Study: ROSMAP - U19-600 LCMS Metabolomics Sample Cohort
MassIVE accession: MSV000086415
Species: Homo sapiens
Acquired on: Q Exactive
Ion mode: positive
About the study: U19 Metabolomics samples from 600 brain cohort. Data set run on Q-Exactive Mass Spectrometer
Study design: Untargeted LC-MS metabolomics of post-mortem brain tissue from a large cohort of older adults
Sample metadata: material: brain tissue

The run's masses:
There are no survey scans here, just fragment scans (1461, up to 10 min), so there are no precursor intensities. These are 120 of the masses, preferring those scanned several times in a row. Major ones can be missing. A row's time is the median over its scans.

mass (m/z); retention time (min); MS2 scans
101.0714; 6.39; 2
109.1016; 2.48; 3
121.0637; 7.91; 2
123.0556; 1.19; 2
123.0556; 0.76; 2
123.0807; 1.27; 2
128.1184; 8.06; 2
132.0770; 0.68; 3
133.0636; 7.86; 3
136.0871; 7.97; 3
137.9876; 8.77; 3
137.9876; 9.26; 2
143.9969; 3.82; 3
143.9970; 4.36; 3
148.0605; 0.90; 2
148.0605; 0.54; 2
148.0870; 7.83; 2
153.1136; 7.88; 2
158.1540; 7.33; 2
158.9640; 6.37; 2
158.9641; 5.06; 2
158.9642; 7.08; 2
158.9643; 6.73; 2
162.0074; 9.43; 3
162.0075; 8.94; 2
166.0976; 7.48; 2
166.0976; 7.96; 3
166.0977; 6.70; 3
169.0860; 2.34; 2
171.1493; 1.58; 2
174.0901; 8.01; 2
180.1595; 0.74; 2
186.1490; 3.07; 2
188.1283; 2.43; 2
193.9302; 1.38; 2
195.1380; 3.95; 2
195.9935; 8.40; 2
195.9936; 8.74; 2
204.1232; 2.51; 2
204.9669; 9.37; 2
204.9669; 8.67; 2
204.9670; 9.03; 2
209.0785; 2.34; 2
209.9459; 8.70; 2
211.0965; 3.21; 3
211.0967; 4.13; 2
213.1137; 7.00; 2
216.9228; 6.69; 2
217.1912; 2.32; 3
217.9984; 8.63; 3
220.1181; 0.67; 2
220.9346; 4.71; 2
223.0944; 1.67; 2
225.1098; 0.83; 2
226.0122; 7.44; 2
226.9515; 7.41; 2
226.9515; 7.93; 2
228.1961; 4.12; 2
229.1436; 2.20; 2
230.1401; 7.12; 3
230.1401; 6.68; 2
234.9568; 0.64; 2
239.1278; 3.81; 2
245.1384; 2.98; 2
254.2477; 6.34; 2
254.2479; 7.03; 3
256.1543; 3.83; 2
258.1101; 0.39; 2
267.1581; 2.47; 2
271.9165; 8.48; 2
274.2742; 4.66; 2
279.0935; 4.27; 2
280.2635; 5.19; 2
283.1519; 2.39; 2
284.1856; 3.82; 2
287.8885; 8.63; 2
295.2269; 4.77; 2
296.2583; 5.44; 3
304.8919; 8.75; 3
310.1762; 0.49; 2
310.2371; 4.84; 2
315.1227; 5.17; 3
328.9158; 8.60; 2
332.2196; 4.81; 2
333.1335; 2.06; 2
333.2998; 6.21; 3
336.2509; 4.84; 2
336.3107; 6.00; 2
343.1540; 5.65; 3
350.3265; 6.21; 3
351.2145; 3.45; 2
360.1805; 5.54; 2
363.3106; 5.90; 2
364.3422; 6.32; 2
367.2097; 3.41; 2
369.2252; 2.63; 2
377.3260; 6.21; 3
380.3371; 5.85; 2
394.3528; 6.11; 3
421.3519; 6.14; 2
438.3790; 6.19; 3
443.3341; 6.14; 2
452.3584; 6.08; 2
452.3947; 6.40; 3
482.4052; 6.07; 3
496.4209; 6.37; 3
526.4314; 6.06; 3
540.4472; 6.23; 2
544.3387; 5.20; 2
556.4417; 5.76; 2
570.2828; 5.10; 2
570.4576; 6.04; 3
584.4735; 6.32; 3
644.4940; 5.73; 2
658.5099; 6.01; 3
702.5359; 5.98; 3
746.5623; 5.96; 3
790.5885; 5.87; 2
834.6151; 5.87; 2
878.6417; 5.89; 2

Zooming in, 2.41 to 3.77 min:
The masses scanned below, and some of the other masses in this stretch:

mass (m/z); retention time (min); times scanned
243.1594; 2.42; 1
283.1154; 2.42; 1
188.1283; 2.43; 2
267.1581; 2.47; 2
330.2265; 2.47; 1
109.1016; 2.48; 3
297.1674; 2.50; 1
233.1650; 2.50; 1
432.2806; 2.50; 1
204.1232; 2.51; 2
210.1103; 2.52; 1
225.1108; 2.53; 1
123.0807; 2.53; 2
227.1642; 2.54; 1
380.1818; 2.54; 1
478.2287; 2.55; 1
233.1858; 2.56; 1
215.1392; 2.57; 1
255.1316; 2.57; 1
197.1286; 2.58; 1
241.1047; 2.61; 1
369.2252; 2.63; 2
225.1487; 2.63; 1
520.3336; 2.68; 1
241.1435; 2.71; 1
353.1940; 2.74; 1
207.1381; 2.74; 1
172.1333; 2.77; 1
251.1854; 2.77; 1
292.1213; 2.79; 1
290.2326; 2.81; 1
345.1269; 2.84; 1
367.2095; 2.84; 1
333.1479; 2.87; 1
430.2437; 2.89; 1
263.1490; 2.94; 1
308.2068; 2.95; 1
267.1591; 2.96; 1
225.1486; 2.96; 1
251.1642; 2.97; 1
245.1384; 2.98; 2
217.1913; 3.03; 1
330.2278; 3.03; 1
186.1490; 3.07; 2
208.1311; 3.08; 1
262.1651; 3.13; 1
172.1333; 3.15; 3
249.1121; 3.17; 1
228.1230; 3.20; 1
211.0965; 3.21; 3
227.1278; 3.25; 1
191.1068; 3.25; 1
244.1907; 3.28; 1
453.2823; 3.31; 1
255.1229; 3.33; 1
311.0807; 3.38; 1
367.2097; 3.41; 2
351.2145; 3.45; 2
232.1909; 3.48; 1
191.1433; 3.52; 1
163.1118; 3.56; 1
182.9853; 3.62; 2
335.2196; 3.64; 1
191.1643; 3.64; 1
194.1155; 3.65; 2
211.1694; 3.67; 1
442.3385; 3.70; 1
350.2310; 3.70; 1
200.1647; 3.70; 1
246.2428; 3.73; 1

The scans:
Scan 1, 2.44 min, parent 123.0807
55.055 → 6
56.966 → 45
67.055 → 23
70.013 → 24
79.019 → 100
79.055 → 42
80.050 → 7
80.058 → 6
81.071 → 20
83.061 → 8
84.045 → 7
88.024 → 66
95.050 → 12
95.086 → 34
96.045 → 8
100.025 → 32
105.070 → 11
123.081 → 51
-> Likely formula C8H10O ([M+H]+, ion C8H11O+). Confidence 0.97.
Fragment ions: m/z 123.081 C8H11O+ precursor; m/z 105.070 C8H9+ (H2O lost); m/z 95.086 C7H11+ (CO lost); m/z 95.050 C6H7O+ (C2H4 lost); m/z 81.071 C6H9+ (C2H2O lost); m/z 79.055 C6H7+ (C2H4O lost); m/z 79.019 C5H3O+ (C3H8 lost); m/z 67.055 C5H7+ (C3H4O lost); m/z 55.055 C4H7+ (C4H4O lost)

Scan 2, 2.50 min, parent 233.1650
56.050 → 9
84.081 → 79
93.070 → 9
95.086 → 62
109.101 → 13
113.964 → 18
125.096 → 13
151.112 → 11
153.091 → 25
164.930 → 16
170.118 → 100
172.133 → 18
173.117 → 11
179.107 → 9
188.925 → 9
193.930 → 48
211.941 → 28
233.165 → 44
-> Ion formula probably C14H21N2O+. Some main peaks are unassigned, so the spectrum may be mixed.

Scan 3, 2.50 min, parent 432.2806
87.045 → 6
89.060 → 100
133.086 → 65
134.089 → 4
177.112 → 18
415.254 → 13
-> [M+NH4]+ of C18H38O10, probably Nonaethylene glycol, OCCOCCOCCOCCOCCOCCOCCOCCOCCO. Confidence 0.88. Likely class: Organooxygen compounds.
Possible structures for C18H38O10 [M+NH4]+ (probability): Nonaethylene glycol, OCCOCCOCCOCCOCCOCCOCCOCCOCCO, p=0.88; none of these, p=0.12
Fragment ions: m/z 177.112 C8H17O4+; m/z 133.086 C6H13O3+; m/z 89.060 C4H9O2+; m/z 87.045 C4H7O2+

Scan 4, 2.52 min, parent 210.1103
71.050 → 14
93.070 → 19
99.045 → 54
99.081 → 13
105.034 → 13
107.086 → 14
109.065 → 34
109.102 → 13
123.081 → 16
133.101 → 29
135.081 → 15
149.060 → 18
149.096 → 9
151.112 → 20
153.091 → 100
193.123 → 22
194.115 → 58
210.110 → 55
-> Ion formula probably C9H17NNaO3+. Another ion of the same compound would help confirm this. Confidence 0.68.
Fragment ions: m/z 210.110 C9H17NNaO3+ precursor; m/z 153.091 C9H13O2+; m/z 135.081 C9H11O+; m/z 123.081 C8H11O+; m/z 109.102 C8H13+ (CH4NNaO3 lost); m/z 109.065 C7H9O+; m/z 107.086 C8H11+; m/z 105.034 C7H5O+; m/z 99.081 C6H11O+ (C3H6NNaO2 lost); m/z 99.045 C5H7O2+ (C4H10NNaO lost); m/z 93.070 C7H9+; m/z 71.050 C4H7O+ (C5H10NNaO2 lost)

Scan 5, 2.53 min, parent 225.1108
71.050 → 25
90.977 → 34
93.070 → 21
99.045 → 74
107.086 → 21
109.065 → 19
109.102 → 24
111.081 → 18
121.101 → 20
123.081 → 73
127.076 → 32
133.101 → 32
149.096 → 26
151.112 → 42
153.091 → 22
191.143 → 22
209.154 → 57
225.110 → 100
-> Neutral losses: C2H2O3 to 151.112. Small ions: 151.112 C10H15O+, 133.101 C10H13+, 127.076 C7H11O2+, 123.081 C8H11O+, 121.101 C9H13+, 111.081 C7H11O+, 109.102 C8H13+, 109.065 C7H9O+, 107.086 C8H11+, 99.045 C5H7O2+, 93.070 C7H9+.

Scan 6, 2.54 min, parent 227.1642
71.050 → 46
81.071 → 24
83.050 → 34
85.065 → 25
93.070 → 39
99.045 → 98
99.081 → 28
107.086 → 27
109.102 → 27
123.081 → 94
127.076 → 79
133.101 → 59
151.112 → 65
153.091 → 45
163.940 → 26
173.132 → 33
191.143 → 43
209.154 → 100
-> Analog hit: 7-methylidene-10-oxo-4-propan-2-ylundec-5-enoic acid | C=C(C=CC(CCC(=O)O)C(C)C)CCC(C)=O | [M+H]+ | delta -26.0157 | -C2H2. Formula C13H22O3, [M+H]+. The link is tentative.
Fragment ions: m/z 209.154 C13H21O2+ (H2O lost); m/z 191.143 C13H19O+ (2 H2O lost); m/z 173.132 C13H17+ (3 H2O lost); m/z 153.091 C9H13O2+ (C4H10O lost); m/z 151.112 C10H15O+ (C3H8O2 lost); m/z 133.101 C10H13+; m/z 127.076 C7H11O2+ (C6H12O lost); m/z 123.081 C8H11O+ (C5H12O2 lost); m/z 109.102 C8H13+ (C5H10O3 lost); m/z 107.086 C8H11+ (C5H12O3 lost); m/z 99.045 C5H7O2+ (C8H16O lost); m/z 93.070 C7H9+ (C6H14O3 lost); m/z 85.065 C5H9O+ (C8H14O2 lost); m/z 83.050 C5H7O+ (C8H16O2 lost); m/z 81.071 C6H9+ (C7H14O3 lost); m/z 71.050 C4H7O+ (C9H16O2 lost)

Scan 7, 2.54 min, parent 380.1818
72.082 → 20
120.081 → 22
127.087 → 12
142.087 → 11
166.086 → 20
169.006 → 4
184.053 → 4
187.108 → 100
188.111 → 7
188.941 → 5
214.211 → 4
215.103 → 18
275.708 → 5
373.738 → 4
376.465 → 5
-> Tentatively Asp-Val-Phe, CC(C)C(NC(=O)C(N)CC(=O)O)C(=O)NC(Cc1ccccc1)C(=O)O or a related isomer (C18H25N3O6, [M+H]+). Confidence 0.65. Likely class: Polypeptides.
Fragment ions: m/z 215.103 C9H15N2O4+ (C9H11NO2 lost); m/z 187.108 C8H15N2O3+ (C10H11NO3 lost); m/z 166.086 C9H12NO2+; m/z 142.087 C7H12NO2+; m/z 127.087 C6H11N2O+; m/z 120.081 C8H10N+; m/z 72.082 C4H10N+

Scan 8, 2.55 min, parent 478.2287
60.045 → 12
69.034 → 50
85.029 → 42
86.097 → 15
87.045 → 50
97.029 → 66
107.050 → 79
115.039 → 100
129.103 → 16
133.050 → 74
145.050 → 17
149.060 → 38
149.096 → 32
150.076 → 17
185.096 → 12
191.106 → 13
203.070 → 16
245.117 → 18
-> [M+NH4]+ of C21H32O11; probably CC(CCc1ccc(O)cc1)OC1OC(COC2OCC(O)(CO)C2O)C(O)C(O)C1O or a near isomer. Confidence 0.85. Likely class: Fatty Acyls.
Possible structures for C21H32O11 [M+NH4]+ (probability): CC(CCc1ccc(O)cc1)OC1OC(COC2OCC(O)(CO)C2O)C(O)C(O)C1O, p=0.23; CC(CCc1ccc(O)cc1)OC1OC(COC2OCC(O)C(O)C2O)C(O)C(O)C1O, p=0.03; CC(CCc1ccc(O)cc1)OC1OC(COC2OC(CO)C(O)C2O)C(O)C(O)C1O, p=0.03; none of these, p=0.71
Fragment ions: m/z 245.117 C15H17O3+; m/z 203.070 C12H11O3+; m/z 191.106 C12H15O2+; m/z 185.096 C13H13O+; m/z 150.076 C5H12NO4+; m/z 149.096 C10H13O+; m/z 149.060 C9H9O2+; m/z 145.050 C6H9O4+; m/z 133.050 C5H9O4+; m/z 115.039 C5H7O3+; m/z 107.050 C7H7O+; m/z 97.029 C5H5O2+; m/z 87.045 C4H7O2+; m/z 85.029 C4H5O2+; m/z 69.034 C4H5O+

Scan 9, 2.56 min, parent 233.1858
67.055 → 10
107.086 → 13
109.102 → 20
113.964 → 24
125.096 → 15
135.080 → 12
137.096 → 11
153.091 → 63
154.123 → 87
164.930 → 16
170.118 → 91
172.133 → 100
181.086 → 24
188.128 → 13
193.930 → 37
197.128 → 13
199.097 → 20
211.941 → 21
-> Ion formula probably C11H25N2O3+. Another ion of the same compound would help confirm this. Confidence 0.62.
Fragment ions: m/z 188.128 C9H18NO3+ (C2H7N lost); m/z 172.133 C9H18NO2+ (C2H7NO lost); m/z 170.118 C9H16NO2+; m/z 154.123 C9H16NO+; m/z 137.096 C9H13O+; m/z 125.096 C8H13O+; m/z 109.102 C8H13+; m/z 107.086 C8H11+; m/z 67.055 C5H7+

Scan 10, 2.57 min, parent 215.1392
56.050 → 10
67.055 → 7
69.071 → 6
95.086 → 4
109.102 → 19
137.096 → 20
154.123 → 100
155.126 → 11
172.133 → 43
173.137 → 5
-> [M+H]+ of C10H18N2O3, probably Dethiobiotin, CC1NC(=O)NC1CCCCCC(=O)O. Confidence 0.78.
Possible structures for C10H18N2O3 [M+H]+ (probability): Dethiobiotin, CC1NC(=O)NC1CCCCCC(=O)O, p=0.78; none of these, p=0.22
Fragment ions: m/z 172.133 C9H18NO2+ (HNCO lost); m/z 154.123 C9H16NO+ (CH3NO2 lost); m/z 137.096 C9H13O+ (CH6N2O2 lost); m/z 109.102 C8H13+ (C2H6N2O3 lost); m/z 95.086 C7H11+ (C3H8N2O3 lost); m/z 69.071 C5H9+ (C5H10N2O3 lost); m/z 67.055 C5H7+ (C5H12N2O3 lost); m/z 56.050 C3H6N+ (C7H13NO3 lost)

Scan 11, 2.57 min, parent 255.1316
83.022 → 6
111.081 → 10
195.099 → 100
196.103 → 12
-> Formula candidates: C10H20N2NaO4+ 0.12. Small ions: 111.081 C7H11O+.

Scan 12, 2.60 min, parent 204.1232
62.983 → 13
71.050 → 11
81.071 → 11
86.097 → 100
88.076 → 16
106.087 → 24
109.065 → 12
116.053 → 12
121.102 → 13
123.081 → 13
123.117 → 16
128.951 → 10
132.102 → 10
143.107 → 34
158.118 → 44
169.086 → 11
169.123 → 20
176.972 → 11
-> The ion is C9H18NO4+. Confidence 1.00.
Fragment ions: m/z 169.086 C9H13O3+ (H2O + NH3 lost); m/z 158.118 C8H16NO2+ (CH2O2 lost); m/z 143.107 C8H15O2+ (CH3NO2 lost); m/z 132.102 C6H14NO2+ (C3H4O2 lost); m/z 123.081 C8H11O+; m/z 109.065 C7H9O+; m/z 106.087 C4H12NO2+ (C5H6O2 lost); m/z 88.076 C4H10NO+ (C5H8O3 lost); m/z 86.097 C5H12N+ (C4H6O4 lost); m/z 81.071 C6H9+ (C3H9NO4 lost); m/z 71.050 C4H7O+ (C5H11NO3 lost)

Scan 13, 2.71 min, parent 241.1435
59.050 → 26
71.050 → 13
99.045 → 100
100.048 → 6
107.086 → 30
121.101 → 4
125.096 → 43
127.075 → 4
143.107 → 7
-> The ion is C13H21O4+. Confidence 0.99.
Fragment ions: m/z 143.107 C8H15O2+ (C5H6O2 lost); m/z 127.075 C7H11O2+ (C6H10O2 lost); m/z 125.096 C8H13O+ (C5H8O3 lost); m/z 121.101 C9H13+ (C4H8O4 lost); m/z 107.086 C8H11+ (C5H10O4 lost); m/z 99.045 C5H7O2+ (C8H14O2 lost); m/z 71.050 C4H7O+ (C9H14O3 lost); m/z 59.050 C3H7O+ (C10H14O3 lost)

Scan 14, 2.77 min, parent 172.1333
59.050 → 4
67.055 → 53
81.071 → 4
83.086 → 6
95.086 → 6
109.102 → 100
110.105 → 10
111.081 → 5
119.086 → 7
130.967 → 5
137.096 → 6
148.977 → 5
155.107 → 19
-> Likely formula C9H14O2 ([M+NH4]+, ion C9H18NO2+). Confidence 0.95.
Fragment ions: m/z 155.107 C9H15O2+ (NH3 lost); m/z 137.096 C9H13O+ (H2O + NH3 lost); m/z 119.086 C9H11+ (2 H2O + NH3 lost); m/z 111.081 C7H11O+ (C2H7NO lost); m/z 109.102 C8H13+ (CH5NO2 lost); m/z 95.086 C7H11+ (C2H7NO2 lost); m/z 83.086 C6H11+ (C3H7NO2 lost); m/z 81.071 C6H9+ (C3H9NO2 lost); m/z 67.055 C5H7+ (C4H11NO2 lost); m/z 59.050 C3H7O+ (C6H11NO lost)

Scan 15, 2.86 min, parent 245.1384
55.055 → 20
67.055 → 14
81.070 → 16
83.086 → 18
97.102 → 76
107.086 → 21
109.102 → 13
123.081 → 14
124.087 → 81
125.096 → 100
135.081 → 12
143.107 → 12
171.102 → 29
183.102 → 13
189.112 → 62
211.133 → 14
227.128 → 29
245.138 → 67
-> The ion is C12H21O5+. Confidence 1.00.
Fragment ions: m/z 245.138 C12H21O5+ precursor; m/z 227.128 C12H19O4+ (H2O lost); m/z 189.112 C9H17O4+ (C3H4O lost); m/z 183.102 C10H15O3+ (C2H6O2 lost); m/z 171.102 C9H15O3+ (C3H6O2 lost); m/z 143.107 C8H15O2+ (C4H6O3 lost); m/z 135.081 C9H11O+; m/z 125.096 C8H13O+ (C4H8O4 lost); m/z 123.081 C8H11O+ (C4H10O4 lost); m/z 109.102 C8H13+ (C4H8O5 lost); m/z 107.086 C8H11+ (C4H10O5 lost); m/z 97.102 C7H13+ (C5H8O5 lost); m/z 83.086 C6H11+ (C6H10O5 lost); m/z 81.070 C6H9+ (C6H12O5 lost); m/z 67.055 C5H7+ (C7H14O5 lost); m/z 55.055 C4H7+ (C8H14O5 lost)

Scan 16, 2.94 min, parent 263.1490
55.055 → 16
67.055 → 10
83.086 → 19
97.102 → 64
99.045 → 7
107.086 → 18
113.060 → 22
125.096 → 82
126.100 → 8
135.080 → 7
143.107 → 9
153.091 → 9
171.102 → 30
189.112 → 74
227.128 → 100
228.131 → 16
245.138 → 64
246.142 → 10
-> Probably MG 9:1;O2, C12H22O6, as [M+H]+. Confidence 0.77.
Fragment ions: m/z 245.138 C12H21O5+ (H2O lost); m/z 227.128 C12H19O4+ (2 H2O lost); m/z 189.112 C9H17O4+ (C3H6O2 lost); m/z 171.102 C9H15O3+ (C3H8O3 lost); m/z 153.091 C9H13O2+; m/z 143.107 C8H15O2+ (C4H8O4 lost); m/z 135.080 C9H11O+; m/z 125.096 C8H13O+ (C4H10O5 lost); m/z 113.060 C6H9O2+ (C6H14O4 lost); m/z 107.086 C8H11+; m/z 99.045 C5H7O2+ (C7H16O4 lost); m/z 97.102 C7H13+ (C5H10O6 lost); m/z 83.086 C6H11+ (C6H12O6 lost); m/z 67.055 C5H7+ (C7H16O6 lost); m/z 55.055 C4H7+

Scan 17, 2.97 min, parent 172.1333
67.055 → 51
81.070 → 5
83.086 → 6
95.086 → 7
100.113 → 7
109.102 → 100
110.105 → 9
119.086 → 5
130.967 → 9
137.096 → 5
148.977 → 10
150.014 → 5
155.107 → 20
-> Likely formula C9H14O2 ([M+NH4]+, ion C9H18NO2+). Confidence 0.95.
Fragment ions: m/z 155.107 C9H15O2+ (NH3 lost); m/z 137.096 C9H13O+ (H2O + NH3 lost); m/z 119.086 C9H11+ (2 H2O + NH3 lost); m/z 109.102 C8H13+ (CH5NO2 lost); m/z 95.086 C7H11+ (C2H7NO2 lost); m/z 83.086 C6H11+ (C3H7NO2 lost); m/z 81.070 C6H9+ (C3H9NO2 lost); m/z 67.055 C5H7+ (C4H11NO2 lost)

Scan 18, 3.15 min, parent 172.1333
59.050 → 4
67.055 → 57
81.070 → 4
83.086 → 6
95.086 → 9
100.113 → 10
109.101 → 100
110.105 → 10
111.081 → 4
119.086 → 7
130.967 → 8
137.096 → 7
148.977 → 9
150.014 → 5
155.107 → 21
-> Likely formula C9H14O2 ([M+NH4]+, ion C9H18NO2+). Confidence 0.95.
Fragment ions: m/z 155.107 C9H15O2+ (NH3 lost); m/z 137.096 C9H13O+ (H2O + NH3 lost); m/z 119.086 C9H11+ (2 H2O + NH3 lost); m/z 111.081 C7H11O+ (C2H7NO lost); m/z 109.101 C8H13+ (CH5NO2 lost); m/z 95.086 C7H11+ (C2H7NO2 lost); m/z 83.086 C6H11+ (C3H7NO2 lost); m/z 81.070 C6H9+ (C3H9NO2 lost); m/z 67.055 C5H7+ (C4H11NO2 lost); m/z 59.050 C3H7O+ (C6H11NO lost)

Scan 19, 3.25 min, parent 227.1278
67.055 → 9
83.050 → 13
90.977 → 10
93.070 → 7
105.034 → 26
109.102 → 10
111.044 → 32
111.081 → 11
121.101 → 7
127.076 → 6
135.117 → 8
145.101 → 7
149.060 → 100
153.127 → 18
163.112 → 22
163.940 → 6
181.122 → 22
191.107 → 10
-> Likely formula C12H18O4 ([M+H]+, ion C12H19O4+). Confidence 0.96.
Possible structures for C12H18O4 [M+H]+ (probability): Senkyunolide N, CCCCC1OC(=O)C2=C1CCC(O)C2O, p=0.15; none of these, p=0.85
Fragment ions: m/z 191.107 C12H15O2+ (2 H2O lost); m/z 181.122 C11H17O2+ (CH2O2 lost); m/z 163.112 C11H15O+ (CH2O2 + H2O lost); m/z 153.127 C10H17O+ (C2H2O3 lost); m/z 149.060 C9H9O2+; m/z 145.101 C11H13+; m/z 135.117 C10H15+ (C2H4O4 lost); m/z 127.076 C7H11O2+ (C5H8O2 lost); m/z 121.101 C9H13+ (C3H6O4 lost); m/z 111.081 C7H11O+ (C5H8O3 lost); m/z 111.044 C6H7O2+ (C6H12O2 lost); m/z 109.102 C8H13+ (C4H6O4 lost); m/z 105.034 C7H5O+; m/z 93.070 C7H9+ (C5H10O4 lost); m/z 83.050 C5H7O+ (C7H12O3 lost); m/z 67.055 C5H7+ (C7H12O4 lost)

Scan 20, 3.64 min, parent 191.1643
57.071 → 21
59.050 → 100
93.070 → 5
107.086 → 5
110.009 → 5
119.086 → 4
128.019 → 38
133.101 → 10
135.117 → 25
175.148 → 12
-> Likely formula C10H22O3 ([M+H]+, ion C10H23O3+). Confidence 0.86. Likely class: Organooxygen compounds.
Possible structures for C10H22O3 [M+H]+ (probability): 1-(1-butoxypropan-2-yloxy)propan-2-ol, CCCCOCC(C)OCC(C)O, p=0.17; none of these, p=0.83
Fragment ions: m/z 107.086 C8H11+; m/z 93.070 C7H9+; m/z 59.050 C3H7O+ (C7H16O2 lost); m/z 57.071 C4H9+ (C6H14O3 lost)

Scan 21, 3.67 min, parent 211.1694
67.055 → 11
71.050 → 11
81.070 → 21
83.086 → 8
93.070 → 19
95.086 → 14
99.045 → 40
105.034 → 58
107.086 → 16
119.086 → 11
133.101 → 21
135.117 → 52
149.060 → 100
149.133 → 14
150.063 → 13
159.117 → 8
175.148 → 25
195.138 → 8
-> Likely formula C13H22O2 ([M+H]+, ion C13H23O2+). Confidence 0.97.
Fragment ions: m/z 195.138 C12H19O2+ (CH4 lost); m/z 175.148 C13H19+ (2 H2O lost); m/z 159.117 C12H15+; m/z 149.133 C11H17+ (C2H6O2 lost); m/z 135.117 C10H15+ (C3H8O2 lost); m/z 133.101 C10H13+; m/z 107.086 C8H11+ (C5H12O2 lost); m/z 99.045 C5H7O2+ (C8H16 lost); m/z 95.086 C7H11+ (C6H12O2 lost); m/z 93.070 C7H9+ (C6H14O2 lost); m/z 83.086 C6H11+ (C7H12O2 lost); m/z 81.070 C6H9+ (C7H14O2 lost); m/z 71.050 C4H7O+ (C9H16O lost); m/z 67.055 C5H7+ (C8H16O2 lost)

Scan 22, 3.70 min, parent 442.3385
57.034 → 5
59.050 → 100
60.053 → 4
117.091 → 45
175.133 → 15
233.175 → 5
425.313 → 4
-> [M+NH4]+ of C21H44O8, probably PPG (7), CC(O)COC(C)COC(C)COC(C)COC(C)COC(C)COC(C)CO. Confidence 0.85. Likely class: Organooxygen compounds.
Possible structures for C21H44O8 [M+NH4]+ (probability): PPG (7), CC(O)COC(C)COC(C)COC(C)COC(C)COC(C)COC(C)CO, p=0.85; CC(O)COCC(C)OCC(C)OCC(C)OCC(C)OCC(C)OCC(C)O, p=0.03; none of these, p=0.12
Fragment ions: m/z 425.313 C21H45O8+ (NH3 lost); m/z 233.175 C12H25O4+; m/z 175.133 C9H19O3+; m/z 117.091 C6H13O2+; m/z 59.050 C3H7O+; m/z 57.034 C3H5O+

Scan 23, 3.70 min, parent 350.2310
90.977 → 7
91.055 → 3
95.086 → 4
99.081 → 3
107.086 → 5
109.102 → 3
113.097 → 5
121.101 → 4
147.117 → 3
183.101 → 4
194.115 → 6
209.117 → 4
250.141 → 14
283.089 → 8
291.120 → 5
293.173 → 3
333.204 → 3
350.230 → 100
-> Ion formula probably C18H33NNaO4+. This scan alone may not settle the call. Confidence 0.80.
Fragment ions: m/z 350.230 C18H33NNaO4+ precursor; m/z 293.173 C15H26NaO4+ (C3H7N lost); m/z 209.117 C12H17O3+; m/z 194.115 C9H17NNaO2+ (C9H16O2 lost); m/z 183.101 C10H15O3+ (C8H18NNaO lost); m/z 147.117 C11H15+; m/z 121.101 C9H13+; m/z 113.097 C7H13O+; m/z 109.102 C8H13+; m/z 107.086 C8H11+; m/z 99.081 C6H11O+; m/z 95.086 C7H11+; m/z 91.055 C7H7+

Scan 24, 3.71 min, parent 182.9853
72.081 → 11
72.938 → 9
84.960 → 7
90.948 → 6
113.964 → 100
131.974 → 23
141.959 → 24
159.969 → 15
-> Reads as inorganic or metal-containing ion. Confidence 0.80.

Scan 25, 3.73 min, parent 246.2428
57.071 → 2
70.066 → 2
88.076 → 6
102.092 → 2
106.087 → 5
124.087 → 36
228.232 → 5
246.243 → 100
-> The ion is C14H32NO2+.

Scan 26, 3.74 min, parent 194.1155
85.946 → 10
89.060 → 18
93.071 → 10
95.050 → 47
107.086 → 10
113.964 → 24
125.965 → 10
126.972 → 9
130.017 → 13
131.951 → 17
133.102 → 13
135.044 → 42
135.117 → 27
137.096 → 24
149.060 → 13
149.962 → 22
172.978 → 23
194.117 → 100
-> Reads as inorganic or metal-containing ion. This scan alone may not settle the call. Confidence 0.78.

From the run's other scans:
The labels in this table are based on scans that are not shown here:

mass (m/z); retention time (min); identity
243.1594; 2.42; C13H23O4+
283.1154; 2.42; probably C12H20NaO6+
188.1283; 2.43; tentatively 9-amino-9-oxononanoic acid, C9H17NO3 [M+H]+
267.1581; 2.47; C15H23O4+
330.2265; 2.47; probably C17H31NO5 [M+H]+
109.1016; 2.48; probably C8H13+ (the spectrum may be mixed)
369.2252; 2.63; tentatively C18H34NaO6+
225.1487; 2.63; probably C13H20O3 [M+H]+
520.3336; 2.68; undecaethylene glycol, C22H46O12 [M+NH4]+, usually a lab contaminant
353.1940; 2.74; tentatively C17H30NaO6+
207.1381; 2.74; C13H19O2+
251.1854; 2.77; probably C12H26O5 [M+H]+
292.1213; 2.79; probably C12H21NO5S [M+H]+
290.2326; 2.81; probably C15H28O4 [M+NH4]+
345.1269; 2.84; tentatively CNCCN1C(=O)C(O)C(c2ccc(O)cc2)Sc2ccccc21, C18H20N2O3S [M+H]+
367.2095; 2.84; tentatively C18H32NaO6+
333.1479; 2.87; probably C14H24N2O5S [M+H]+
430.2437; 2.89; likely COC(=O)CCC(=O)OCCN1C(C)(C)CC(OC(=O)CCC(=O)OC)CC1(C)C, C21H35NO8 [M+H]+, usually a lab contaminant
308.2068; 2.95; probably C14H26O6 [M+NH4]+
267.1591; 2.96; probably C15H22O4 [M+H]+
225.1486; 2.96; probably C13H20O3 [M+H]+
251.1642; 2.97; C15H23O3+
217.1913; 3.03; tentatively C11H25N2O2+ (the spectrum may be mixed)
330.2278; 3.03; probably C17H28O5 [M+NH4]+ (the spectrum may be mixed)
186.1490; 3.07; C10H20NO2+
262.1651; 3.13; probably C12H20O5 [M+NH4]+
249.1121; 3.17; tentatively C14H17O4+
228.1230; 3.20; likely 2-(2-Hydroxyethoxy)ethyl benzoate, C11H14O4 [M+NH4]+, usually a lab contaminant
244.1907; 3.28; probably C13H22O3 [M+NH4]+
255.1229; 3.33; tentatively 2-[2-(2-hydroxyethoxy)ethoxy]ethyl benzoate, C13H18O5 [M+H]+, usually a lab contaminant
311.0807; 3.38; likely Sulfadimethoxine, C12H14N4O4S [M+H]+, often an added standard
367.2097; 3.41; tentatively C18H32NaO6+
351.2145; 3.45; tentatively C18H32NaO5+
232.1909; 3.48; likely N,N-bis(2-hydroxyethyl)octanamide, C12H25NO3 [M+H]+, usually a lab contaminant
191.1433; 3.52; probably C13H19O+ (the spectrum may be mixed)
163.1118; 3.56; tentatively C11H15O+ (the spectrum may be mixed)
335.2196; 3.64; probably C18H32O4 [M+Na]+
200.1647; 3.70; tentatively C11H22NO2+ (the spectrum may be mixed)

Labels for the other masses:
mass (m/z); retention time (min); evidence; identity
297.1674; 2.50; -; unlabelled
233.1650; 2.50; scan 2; tentatively C14H21N2O+ (the spectrum may be mixed)
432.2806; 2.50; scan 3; likely Nonaethylene glycol, C18H38O10 [M+NH4]+, usually a lab contaminant
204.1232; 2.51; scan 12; C9H18NO4+
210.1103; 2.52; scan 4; tentatively C9H17NNaO3+
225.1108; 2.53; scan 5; unlabelled
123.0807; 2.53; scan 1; probably C8H10O [M+H]+
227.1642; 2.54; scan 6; probably C13H22O3 [M+H]+
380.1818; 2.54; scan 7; tentatively Asp-Val-Phe or an isomer, C18H25N3O6 [M+H]+
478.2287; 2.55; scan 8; likely CC(CCc1ccc(O)cc1)OC1OC(COC2OCC(O)(CO)C2O)C(O)C(O)C1O or an isomer, C21H32O11 [M+NH4]+
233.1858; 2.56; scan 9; tentatively C11H25N2O3+
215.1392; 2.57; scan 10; likely Dethiobiotin, C10H18N2O3 [M+H]+
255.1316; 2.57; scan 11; unlabelled
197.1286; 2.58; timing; probably [M+H-H2O]+ of the molecule that gives 215.1392 (likely Dethiobiotin)
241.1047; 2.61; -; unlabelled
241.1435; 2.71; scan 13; C13H21O4+
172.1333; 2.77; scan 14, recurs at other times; probably C9H14O2 [M+NH4]+ (perhaps background, or a peak's tail)
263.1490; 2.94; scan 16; likely MG 9:1;O2, C12H22O6 [M+H]+
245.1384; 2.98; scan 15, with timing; probably [M+H-H2O]+ of the molecule that gives 263.1490 (likely MG 9:1;O2)
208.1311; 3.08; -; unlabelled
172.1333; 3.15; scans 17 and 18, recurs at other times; probably C9H14O2 [M+NH4]+ (perhaps background, or a peak's tail)
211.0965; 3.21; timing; probably [M+H]+ of the molecule that gives 228.1230 (likely 2-(2-Hydroxyethoxy)ethyl benzoate), usually a lab contaminant
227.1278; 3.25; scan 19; probably C12H18O4 [M+H]+
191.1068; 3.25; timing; probably [M+H-2H2O]+ of the molecule that gives 227.1278 (C12H18O4)
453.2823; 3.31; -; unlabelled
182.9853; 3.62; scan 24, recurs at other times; probably an inorganic or metal-containing ion (perhaps background, or a peak's tail)
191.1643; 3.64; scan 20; probably C10H22O3 [M+H]+
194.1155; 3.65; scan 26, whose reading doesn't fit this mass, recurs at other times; unlabelled (perhaps background, or a peak's tail)
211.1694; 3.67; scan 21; probably C13H22O2 [M+H]+
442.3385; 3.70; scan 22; likely PPG (7), C21H44O8 [M+NH4]+, usually a lab contaminant
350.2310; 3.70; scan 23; tentatively C18H33NNaO4+
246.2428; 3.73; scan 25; probably C14H32NO2+

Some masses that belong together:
- At 2.57 min, 2 masses probably come from one molecule, likely Dethiobiotin (C10H18N2O3): 215.1392 [M+H]+ and 197.1286 [M+H-H2O]+.
- At 2.94 min, 2 masses probably come from one molecule, likely MG 9:1;O2 (C12H22O6): 263.1490 [M+H]+ and 245.1384 [M+H-H2O]+.
- At 3.20 min, 2 masses probably come from one molecule, likely 2-(2-Hydroxyethoxy)ethyl benzoate (C11H14O4), usually a lab contaminant: 228.1230 [M+NH4]+ and 211.0965 [M+H]+.
- At 3.25 min, 2 masses probably come from one molecule, C12H18O4: 227.1278 [M+H]+ and 191.1068 [M+H-2H2O]+.